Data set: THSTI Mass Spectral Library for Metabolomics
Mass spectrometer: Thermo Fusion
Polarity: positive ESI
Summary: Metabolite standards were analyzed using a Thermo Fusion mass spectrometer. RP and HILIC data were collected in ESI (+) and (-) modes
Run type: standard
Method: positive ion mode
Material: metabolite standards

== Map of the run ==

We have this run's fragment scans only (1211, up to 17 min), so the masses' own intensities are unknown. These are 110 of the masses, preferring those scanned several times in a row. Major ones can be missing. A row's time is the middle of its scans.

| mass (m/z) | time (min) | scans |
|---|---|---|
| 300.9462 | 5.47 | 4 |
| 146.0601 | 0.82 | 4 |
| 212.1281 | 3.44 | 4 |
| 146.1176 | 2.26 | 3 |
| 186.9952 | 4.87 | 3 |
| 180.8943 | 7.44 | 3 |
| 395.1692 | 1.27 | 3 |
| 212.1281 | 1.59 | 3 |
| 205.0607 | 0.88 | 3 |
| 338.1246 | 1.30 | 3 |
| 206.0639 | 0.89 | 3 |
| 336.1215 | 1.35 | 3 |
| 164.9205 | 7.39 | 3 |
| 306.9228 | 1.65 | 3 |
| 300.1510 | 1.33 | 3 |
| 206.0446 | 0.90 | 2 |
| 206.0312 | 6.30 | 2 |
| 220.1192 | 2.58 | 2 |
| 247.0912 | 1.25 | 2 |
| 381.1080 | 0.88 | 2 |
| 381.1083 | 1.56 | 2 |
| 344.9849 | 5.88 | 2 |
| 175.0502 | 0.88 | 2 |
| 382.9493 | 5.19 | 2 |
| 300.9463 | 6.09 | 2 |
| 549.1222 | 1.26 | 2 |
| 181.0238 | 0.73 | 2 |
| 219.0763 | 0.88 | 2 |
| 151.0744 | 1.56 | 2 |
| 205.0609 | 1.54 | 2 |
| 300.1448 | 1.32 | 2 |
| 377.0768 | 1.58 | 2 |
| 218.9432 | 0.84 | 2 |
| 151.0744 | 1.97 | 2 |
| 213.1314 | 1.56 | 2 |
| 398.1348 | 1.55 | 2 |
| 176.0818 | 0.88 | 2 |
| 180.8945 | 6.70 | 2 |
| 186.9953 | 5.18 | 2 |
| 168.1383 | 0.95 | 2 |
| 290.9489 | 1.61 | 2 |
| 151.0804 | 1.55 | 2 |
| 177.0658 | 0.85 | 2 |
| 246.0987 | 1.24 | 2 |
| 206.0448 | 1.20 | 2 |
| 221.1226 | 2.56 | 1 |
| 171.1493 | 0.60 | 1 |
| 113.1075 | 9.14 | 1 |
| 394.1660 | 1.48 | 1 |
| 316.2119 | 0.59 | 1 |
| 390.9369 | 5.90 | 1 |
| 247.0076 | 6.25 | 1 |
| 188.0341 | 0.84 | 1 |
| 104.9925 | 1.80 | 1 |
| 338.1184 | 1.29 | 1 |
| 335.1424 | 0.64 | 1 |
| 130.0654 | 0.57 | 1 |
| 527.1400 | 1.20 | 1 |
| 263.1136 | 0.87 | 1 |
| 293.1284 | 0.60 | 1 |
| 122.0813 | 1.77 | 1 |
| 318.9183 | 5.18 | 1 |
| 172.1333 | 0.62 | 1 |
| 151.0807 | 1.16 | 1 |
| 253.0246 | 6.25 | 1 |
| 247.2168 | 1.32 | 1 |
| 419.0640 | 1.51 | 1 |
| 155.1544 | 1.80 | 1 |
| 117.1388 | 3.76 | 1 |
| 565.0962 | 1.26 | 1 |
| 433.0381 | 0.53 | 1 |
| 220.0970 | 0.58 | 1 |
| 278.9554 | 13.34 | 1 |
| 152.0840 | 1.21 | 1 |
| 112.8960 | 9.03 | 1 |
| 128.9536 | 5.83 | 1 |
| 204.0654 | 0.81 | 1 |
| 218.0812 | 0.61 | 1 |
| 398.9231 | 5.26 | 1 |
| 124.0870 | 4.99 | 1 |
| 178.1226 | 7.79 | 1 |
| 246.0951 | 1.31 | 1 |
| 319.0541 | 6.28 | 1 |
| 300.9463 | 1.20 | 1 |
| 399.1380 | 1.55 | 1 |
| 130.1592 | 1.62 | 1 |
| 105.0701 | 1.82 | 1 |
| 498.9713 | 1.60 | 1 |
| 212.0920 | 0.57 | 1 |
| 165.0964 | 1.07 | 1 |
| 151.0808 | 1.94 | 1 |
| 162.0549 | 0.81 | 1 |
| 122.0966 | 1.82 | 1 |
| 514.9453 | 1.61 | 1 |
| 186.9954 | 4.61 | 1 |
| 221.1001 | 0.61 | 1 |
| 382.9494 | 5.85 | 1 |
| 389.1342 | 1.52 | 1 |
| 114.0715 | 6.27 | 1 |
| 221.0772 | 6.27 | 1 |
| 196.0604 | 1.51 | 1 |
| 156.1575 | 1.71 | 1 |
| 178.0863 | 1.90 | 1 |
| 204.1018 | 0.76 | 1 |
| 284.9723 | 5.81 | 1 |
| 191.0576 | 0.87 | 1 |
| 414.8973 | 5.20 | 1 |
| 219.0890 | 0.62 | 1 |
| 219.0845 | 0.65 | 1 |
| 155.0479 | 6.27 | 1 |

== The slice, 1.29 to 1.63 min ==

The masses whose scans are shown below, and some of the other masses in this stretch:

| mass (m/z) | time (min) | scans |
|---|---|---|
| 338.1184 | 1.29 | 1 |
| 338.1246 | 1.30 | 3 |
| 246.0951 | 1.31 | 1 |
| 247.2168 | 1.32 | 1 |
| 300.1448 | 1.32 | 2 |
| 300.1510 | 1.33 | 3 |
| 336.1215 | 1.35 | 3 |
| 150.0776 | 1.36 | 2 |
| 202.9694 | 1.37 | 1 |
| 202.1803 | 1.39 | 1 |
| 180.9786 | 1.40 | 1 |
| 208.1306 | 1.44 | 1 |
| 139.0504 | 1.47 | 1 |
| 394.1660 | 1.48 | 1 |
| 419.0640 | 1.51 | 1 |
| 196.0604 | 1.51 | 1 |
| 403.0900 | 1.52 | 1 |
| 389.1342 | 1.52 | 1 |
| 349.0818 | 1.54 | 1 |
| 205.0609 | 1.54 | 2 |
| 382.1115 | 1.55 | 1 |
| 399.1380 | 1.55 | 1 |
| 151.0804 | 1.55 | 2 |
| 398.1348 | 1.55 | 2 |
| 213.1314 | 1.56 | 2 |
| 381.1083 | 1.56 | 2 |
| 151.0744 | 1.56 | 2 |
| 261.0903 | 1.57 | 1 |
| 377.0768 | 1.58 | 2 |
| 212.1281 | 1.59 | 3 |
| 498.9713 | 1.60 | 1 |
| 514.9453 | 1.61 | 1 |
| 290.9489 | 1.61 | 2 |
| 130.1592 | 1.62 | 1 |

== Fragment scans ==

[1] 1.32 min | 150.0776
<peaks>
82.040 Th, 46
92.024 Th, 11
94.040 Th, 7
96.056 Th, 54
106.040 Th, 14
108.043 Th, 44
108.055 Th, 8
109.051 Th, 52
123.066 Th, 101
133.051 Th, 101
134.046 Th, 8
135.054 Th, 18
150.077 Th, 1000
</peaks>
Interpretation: Ion formula C6H8N5+; adduct and structure open. Class: Imidazopyrimidines.
Peak assignments:
150.077: C6H8N5+ precursor
134.046: C5H4N5+ (loss of CH4)
133.051: C6H5N4+ (loss of NH3)
123.066: C5H7N4+ (loss of HCN)
109.051: C4H5N4+ (loss of C2H3N)
108.055: C5H6N3+ (loss of CH2N2)
108.043: C4H4N4+•
106.040: C5H4N3+ (loss of CH4N2)
96.056: C4H6N3+ (loss of C2H2N2)
94.040: C4H4N3+ (loss of C2H4N2)
92.024: C4H2N3+ (loss of C2H6N2)
82.040: C3H4N3+ (loss of C3H4N2)

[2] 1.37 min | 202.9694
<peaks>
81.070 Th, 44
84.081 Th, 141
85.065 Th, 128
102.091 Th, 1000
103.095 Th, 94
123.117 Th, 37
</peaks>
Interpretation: Not annotated.

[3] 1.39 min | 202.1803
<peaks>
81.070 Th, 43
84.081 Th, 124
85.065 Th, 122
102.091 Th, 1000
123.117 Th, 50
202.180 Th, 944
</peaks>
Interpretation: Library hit: 4-Hydroxy-1-(2-hydroxyethyl)-2,2,6,6-tetramethylpiperidine; C11H23NO2; [M+H]+; CC1(C)CC(O)CC(C)(C)N1CCO.
Peak assignments:
202.180: C11H24NO2+ precursor
123.117: C9H15+
102.091: C5H12NO+
85.065: C5H9O+
84.081: C5H10N+ tetrahydropyridinium (piperidine type)
81.070: C6H9+

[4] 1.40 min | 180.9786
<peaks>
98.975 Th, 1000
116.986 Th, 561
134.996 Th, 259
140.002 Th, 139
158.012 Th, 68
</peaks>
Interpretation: Reads as inorganic or metal-containing ion.

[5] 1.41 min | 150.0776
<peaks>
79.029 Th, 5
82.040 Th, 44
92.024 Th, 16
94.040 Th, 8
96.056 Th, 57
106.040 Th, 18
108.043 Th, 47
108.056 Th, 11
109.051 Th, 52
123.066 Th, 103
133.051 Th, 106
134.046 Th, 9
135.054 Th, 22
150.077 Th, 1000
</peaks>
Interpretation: Ion formula C6H8N5+; adduct and structure open. Class: Imidazopyrimidines.
Peak assignments:
150.077: C6H8N5+ precursor
134.046: C5H4N5+ (loss of CH4)
133.051: C6H5N4+ (loss of NH3)
123.066: C5H7N4+ (loss of HCN)
109.051: C4H5N4+ (loss of C2H3N)
108.056: C5H6N3+ (loss of CH2N2)
108.043: C4H4N4+•
106.040: C5H4N3+ (loss of CH4N2)
96.056: C4H6N3+ (loss of C2H2N2)
94.040: C4H4N3+ (loss of C2H4N2)
92.024: C4H2N3+ (loss of C2H6N2)
82.040: C3H4N3+ (loss of C3H4N2)
79.029: C4H3N2+ (loss of C2H5N3)

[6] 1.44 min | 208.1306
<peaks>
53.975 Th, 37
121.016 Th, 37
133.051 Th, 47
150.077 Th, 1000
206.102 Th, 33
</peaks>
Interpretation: Ion formula probably C8H14N7+.
Ranked candidates for C8H13N7 [M+H]+:
CC(N)=NN=C(N)c1ncc(CN)cn1, p=0.16
something else, p=0.84
Peak assignments:
150.077: C6H8N5+ (loss of C2H6N2)
133.051: C6H5N4+ (loss of C2H9N3)

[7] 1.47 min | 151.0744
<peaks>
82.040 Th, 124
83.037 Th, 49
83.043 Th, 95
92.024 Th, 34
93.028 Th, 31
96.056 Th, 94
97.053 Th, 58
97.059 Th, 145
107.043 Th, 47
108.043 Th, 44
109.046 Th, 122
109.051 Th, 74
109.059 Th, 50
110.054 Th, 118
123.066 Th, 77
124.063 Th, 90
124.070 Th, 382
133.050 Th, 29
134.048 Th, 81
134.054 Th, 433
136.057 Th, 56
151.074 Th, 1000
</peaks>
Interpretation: Neutral losses: NH3 to 134.048, HCN to 124.063. Low-mass fragments fit 109.051 C4H5N4+, 96.056 C4H6N3+, 92.024 C4H2N3+, 82.040 C3H4N3+.

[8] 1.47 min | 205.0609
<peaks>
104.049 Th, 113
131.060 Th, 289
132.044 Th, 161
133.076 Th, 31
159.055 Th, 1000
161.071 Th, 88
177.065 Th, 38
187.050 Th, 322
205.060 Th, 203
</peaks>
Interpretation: Ion formula probably C10H9N2O3+. The call may need more than this one scan.
Ranked candidates for C10H8N2O3 [M+H]+:
2-(2-oxoquinoxalin-1-yl)acetic acid, O=C(O)Cn1c(=O)cnc2ccccc21, p=0.33
3a,5-dihydro-3H-[1,3]oxazolo[3,4-a]quinoxaline-1,4-dione, O=C1Nc2ccccc2N2C(=O)OCC12, p=0.06
something else, p=0.61
Peak assignments:
205.060: C10H9N2O3+ precursor
187.050: C10H7N2O2+ (loss of H2O)
161.071: C9H9N2O+ (loss of CO2)
159.055: C9H7N2O+ (loss of CH2O2)
132.044: C8H6NO+ (loss of C2H3NO2)
131.060: C8H7N2+ (loss of C2H2O3)
104.049: C7H6N+

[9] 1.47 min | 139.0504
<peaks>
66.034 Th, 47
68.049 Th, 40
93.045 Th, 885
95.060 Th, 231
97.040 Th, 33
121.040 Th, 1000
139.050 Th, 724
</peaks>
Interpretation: Putatively Urocanic acid (C6H6N2O2, [M+H]+): O=C(O)C=Cc1c[nH]cn1.
Peak assignments:
139.050: C6H7N2O2+ precursor
121.040: C6H5N2O+ (loss of H2O)
97.040: C4H5N2O+ (loss of C2H2O)
95.060: C5H7N2+ (loss of CO2)
93.045: C5H5N2+ (loss of CH2O2)
68.049: C4H6N+ (loss of C2HNO2)
66.034: C4H4N+ (loss of C2H3NO2)

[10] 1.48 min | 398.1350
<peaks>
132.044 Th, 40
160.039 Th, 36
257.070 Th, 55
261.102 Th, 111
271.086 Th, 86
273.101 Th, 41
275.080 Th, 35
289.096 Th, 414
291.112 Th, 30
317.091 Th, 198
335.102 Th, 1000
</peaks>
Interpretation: Ion formula probably C20H20N3O6+.
Peak assignments:
335.102: C19H15N2O4+ (loss of CH5NO2)
317.091: C19H13N2O3+
289.096: C18H13N2O2+
273.101: C18H13N2O+
271.086: C18H11N2O+
261.102: C17H13N2O+
257.070: C17H9N2O+

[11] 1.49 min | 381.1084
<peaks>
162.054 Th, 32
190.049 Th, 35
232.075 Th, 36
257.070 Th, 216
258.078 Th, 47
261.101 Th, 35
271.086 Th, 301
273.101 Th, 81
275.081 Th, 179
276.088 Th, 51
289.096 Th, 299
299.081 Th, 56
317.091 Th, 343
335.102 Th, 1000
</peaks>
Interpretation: Likely formula C20H16N2O6 ([M+H]+, ion C20H17N2O6+).
Peak assignments:
335.102: C19H15N2O4+ (loss of CH2O2)
317.091: C19H13N2O3+ (loss of CH2O2 + H2O)
299.081: C19H11N2O2+
289.096: C18H13N2O2+ (loss of C2H4O4)
275.081: C17H11N2O2+
273.101: C18H13N2O+
271.086: C18H11N2O+
257.070: C17H9N2O+

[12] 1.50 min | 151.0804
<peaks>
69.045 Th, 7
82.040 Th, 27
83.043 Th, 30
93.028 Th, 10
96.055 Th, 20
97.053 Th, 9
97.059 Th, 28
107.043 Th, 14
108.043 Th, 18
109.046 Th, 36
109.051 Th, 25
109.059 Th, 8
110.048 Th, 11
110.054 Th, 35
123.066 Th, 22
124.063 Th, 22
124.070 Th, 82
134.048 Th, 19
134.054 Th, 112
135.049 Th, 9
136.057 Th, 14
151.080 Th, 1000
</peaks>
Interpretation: Neutral losses: NH3 to 134.054, HCN to 124.070.

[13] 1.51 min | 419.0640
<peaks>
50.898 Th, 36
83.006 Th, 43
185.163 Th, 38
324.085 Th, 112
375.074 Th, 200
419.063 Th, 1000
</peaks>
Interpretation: Comes out with scan 11, and the two masses fit one molecule, C20H16N2O6, as [M+H]+ there and [M+K]+ here. That would make the ion C20H16KN2O6+.
Peak assignments:
419.063: C20H16KN2O6+ precursor
375.074: C19H16KN2O4+ (loss of CO2)
324.085: C18H14NO5+ (loss of C2H2KNO)

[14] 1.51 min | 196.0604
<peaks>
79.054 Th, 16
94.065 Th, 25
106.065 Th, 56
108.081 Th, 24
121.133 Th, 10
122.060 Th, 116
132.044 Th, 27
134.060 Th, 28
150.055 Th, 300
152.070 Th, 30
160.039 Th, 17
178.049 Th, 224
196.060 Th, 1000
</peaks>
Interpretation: Tentatively 2-Hydroxy-7-methoxy-2H-1,4-benzoxazin-3(4H)-one, COc1ccc2c(c1)OC(O)C(=O)N2 (C9H9NO4, [M+H]+).
Ranked candidates for C9H9NO4 [M+H]+:
2-Hydroxy-7-methoxy-2H-1,4-benzoxazin-3(4H)-one, COc1ccc2c(c1)OC(O)C(=O)N2, p=0.51
something else, p=0.49
Peak assignments:
196.060: C9H10NO4+ precursor
178.049: C9H8NO3+ (loss of H2O)
160.039: C9H6NO2+ (loss of 2 H2O)
152.070: C8H10NO2+ (loss of CO2)
150.055: C8H8NO2+ (loss of CH2O2)
134.060: C8H8NO+ (loss of CH2O3)
132.044: C8H6NO+ (loss of CH2O2 + H2O)
122.060: C7H8NO+ (loss of C2H2O3)
108.081: C7H10N+ (loss of C2O4)
106.065: C7H8N+ (loss of C2H2O4)
94.065: C6H8N+
79.054: C6H7+

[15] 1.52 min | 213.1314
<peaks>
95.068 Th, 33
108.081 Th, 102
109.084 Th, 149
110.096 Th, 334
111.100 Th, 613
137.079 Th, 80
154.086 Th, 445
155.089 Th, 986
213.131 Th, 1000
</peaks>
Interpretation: Ion formula C11H18NO3+; adduct and structure open. The selected precursor is its M+1 isotope peak.

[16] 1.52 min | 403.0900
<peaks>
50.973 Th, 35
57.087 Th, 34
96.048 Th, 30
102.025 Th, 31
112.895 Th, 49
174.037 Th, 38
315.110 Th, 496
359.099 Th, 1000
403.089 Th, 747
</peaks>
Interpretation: Appears at about the same time as scan 11, and together they fit one molecule, C20H16N2O6, as [M+H]+ there and [M+Na]+ here. The ion is then C20H16N2NaO6+.
Ranked candidates for C20H16N2O6 [M+Na]+:
CCC1(O)C(=O)OCc2c1cc1n(c2=O)Cc2cc3cc(O)c(O)cc3nc2-1, p=0.11
something else, p=0.89
Peak assignments:
403.089: C20H16N2NaO6+ precursor
359.099: C19H16N2NaO4+ (loss of CO2)
315.110: C18H16N2NaO2+ (loss of C2O4)

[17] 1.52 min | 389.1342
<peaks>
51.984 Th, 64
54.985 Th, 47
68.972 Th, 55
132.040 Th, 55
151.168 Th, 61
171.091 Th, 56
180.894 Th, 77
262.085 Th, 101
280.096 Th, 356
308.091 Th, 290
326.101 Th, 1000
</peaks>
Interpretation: Ion formula probably C19H21N2O7+.
Peak assignments:
326.101: C18H16NO5+ (loss of CH5NO2)
308.091: C18H14NO4+
280.096: C17H14NO3+
262.085: C17H12NO2+
171.091: C11H11N2+

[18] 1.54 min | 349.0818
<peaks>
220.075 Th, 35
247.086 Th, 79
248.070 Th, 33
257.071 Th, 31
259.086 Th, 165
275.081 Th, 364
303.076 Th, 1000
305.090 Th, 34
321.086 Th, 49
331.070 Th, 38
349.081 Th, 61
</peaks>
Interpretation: Likely formula C19H12N2O5 ([M+H]+, ion C19H13N2O5+).
Peak assignments:
349.081: C19H13N2O5+ precursor
321.086: C18H13N2O4+ (loss of CO)
303.076: C18H11N2O3+ (loss of CH2O2)
275.081: C17H11N2O2+ (loss of C2H2O3)
259.086: C17H11N2O+ (loss of C2H2O4)
247.086: C16H11N2O+

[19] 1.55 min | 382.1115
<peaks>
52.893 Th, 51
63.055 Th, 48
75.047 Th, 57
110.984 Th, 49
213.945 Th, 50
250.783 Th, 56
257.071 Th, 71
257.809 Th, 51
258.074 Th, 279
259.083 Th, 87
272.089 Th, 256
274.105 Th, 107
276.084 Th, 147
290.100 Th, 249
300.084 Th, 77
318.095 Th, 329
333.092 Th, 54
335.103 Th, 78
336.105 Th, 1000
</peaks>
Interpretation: Ion formula probably C20H17N2O6+. The selected precursor is its M+1 isotope peak.

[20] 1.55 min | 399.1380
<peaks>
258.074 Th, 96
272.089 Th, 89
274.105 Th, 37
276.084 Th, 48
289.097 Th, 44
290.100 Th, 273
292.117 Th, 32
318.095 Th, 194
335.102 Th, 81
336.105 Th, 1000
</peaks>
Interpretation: Ion formula probably C20H20N3O6+. The selected precursor is its M+1 isotope peak.

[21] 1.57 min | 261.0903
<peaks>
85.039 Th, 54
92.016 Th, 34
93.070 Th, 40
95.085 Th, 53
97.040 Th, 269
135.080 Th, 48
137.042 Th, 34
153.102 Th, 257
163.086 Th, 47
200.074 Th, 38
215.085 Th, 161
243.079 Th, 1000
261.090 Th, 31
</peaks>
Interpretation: Likely formula C10H16N2O4S ([M+H]+, ion C10H17N2O4S+).
Ranked candidates for C10H16N2O4S [M+H]+:
Biotin sulfoxide, O=C(O)CCCCC1C2NC(=O)NC2C[S+]1[O-], p=0.46
something else, p=0.54
Peak assignments:
261.090: C10H17N2O4S+ precursor
243.079: C10H15N2O3S+ (loss of H2O)
215.085: C9H15N2O2S+ (loss of CH2O2)
163.086: C9H11N2O+
153.102: C8H13N2O+
135.080: C9H11O+
97.040: C4H5N2O+
95.085: C7H11+
85.039: C3H5N2O+

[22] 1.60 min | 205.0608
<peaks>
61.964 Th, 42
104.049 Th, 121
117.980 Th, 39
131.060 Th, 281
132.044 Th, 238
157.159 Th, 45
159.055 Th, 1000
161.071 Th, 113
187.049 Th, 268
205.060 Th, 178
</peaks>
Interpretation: Level 4: C10H8N2O3 | [M+H]+.
Peak assignments:
205.060: C10H9N2O3+ precursor
187.049: C10H7N2O2+ (loss of H2O)
161.071: C9H9N2O+ (loss of CO2)
159.055: C9H7N2O+ (loss of CH2O2)
132.044: C8H6NO+ (loss of C2H3NO2)
131.060: C8H7N2+ (loss of C2H2O3)
104.049: C7H6N+

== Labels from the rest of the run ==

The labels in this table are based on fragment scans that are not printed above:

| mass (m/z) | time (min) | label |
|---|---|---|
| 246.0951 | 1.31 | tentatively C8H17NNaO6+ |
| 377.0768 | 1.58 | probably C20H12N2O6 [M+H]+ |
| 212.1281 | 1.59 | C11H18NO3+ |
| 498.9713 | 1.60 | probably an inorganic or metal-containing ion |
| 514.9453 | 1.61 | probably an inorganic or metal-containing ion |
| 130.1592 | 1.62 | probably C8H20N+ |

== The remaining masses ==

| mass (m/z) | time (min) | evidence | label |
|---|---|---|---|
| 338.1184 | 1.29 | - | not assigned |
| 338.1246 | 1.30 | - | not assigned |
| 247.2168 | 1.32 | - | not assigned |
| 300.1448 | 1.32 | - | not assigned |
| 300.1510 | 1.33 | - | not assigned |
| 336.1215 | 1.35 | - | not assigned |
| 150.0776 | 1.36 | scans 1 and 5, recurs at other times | C6H8N5+ (perhaps background, or a peak's tail) |
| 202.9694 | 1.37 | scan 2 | not assigned |
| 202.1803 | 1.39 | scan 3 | putatively 4-Hydroxy-1-(2-hydroxyethyl)-2,2,6,6-tetramethylpiperidine, C11H23NO2 [M+H]+, usually a lab contaminant |
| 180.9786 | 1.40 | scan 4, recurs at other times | probably an inorganic or metal-containing ion (perhaps background, or a peak's tail) |
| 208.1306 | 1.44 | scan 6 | tentatively C8H14N7+ |
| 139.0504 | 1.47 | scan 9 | putatively Urocanic acid, C6H6N2O2 [M+H]+ |
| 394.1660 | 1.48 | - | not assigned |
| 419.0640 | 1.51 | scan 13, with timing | probably [M+K]+ of the molecule that gives 381.1083 (C20H16N2O6) |
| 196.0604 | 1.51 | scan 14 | tentatively 2-Hydroxy-7-methoxy-2H-1,4-benzoxazin-3(4H)-one, C9H9NO4 [M+H]+ |
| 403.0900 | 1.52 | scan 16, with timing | probably [M+Na]+ of the molecule that gives 381.1083 (C20H16N2O6) |
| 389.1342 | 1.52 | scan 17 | tentatively C19H21N2O7+ |
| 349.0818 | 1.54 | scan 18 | probably C19H12N2O5 [M+H]+ |
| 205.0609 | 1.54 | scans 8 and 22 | probably C10H8N2O3 [M+H]+ |
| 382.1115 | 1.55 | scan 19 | perhaps an isotope peak of C20H17N2O6+ |
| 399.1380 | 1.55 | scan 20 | perhaps an isotope peak of C20H20N3O6+ |
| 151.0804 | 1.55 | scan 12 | not assigned |
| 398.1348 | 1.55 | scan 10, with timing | probably [M+NH4]+ of the molecule that gives 381.1083 (C20H16N2O6) |
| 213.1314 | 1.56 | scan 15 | perhaps an isotope peak of C11H18NO3+ |
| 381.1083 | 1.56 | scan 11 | probably C20H16N2O6 [M+H]+ |
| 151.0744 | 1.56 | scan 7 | not assigned |
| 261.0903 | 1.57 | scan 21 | probably C10H16N2O4S [M+H]+ |
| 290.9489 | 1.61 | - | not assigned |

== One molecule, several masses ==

- At 1.56 min, 4 masses probably come from one molecule, C20H16N2O6: 381.1083 [M+H]+, 403.0900 [M+Na]+, 398.1348 [M+NH4]+ and 419.0640 [M+K]+.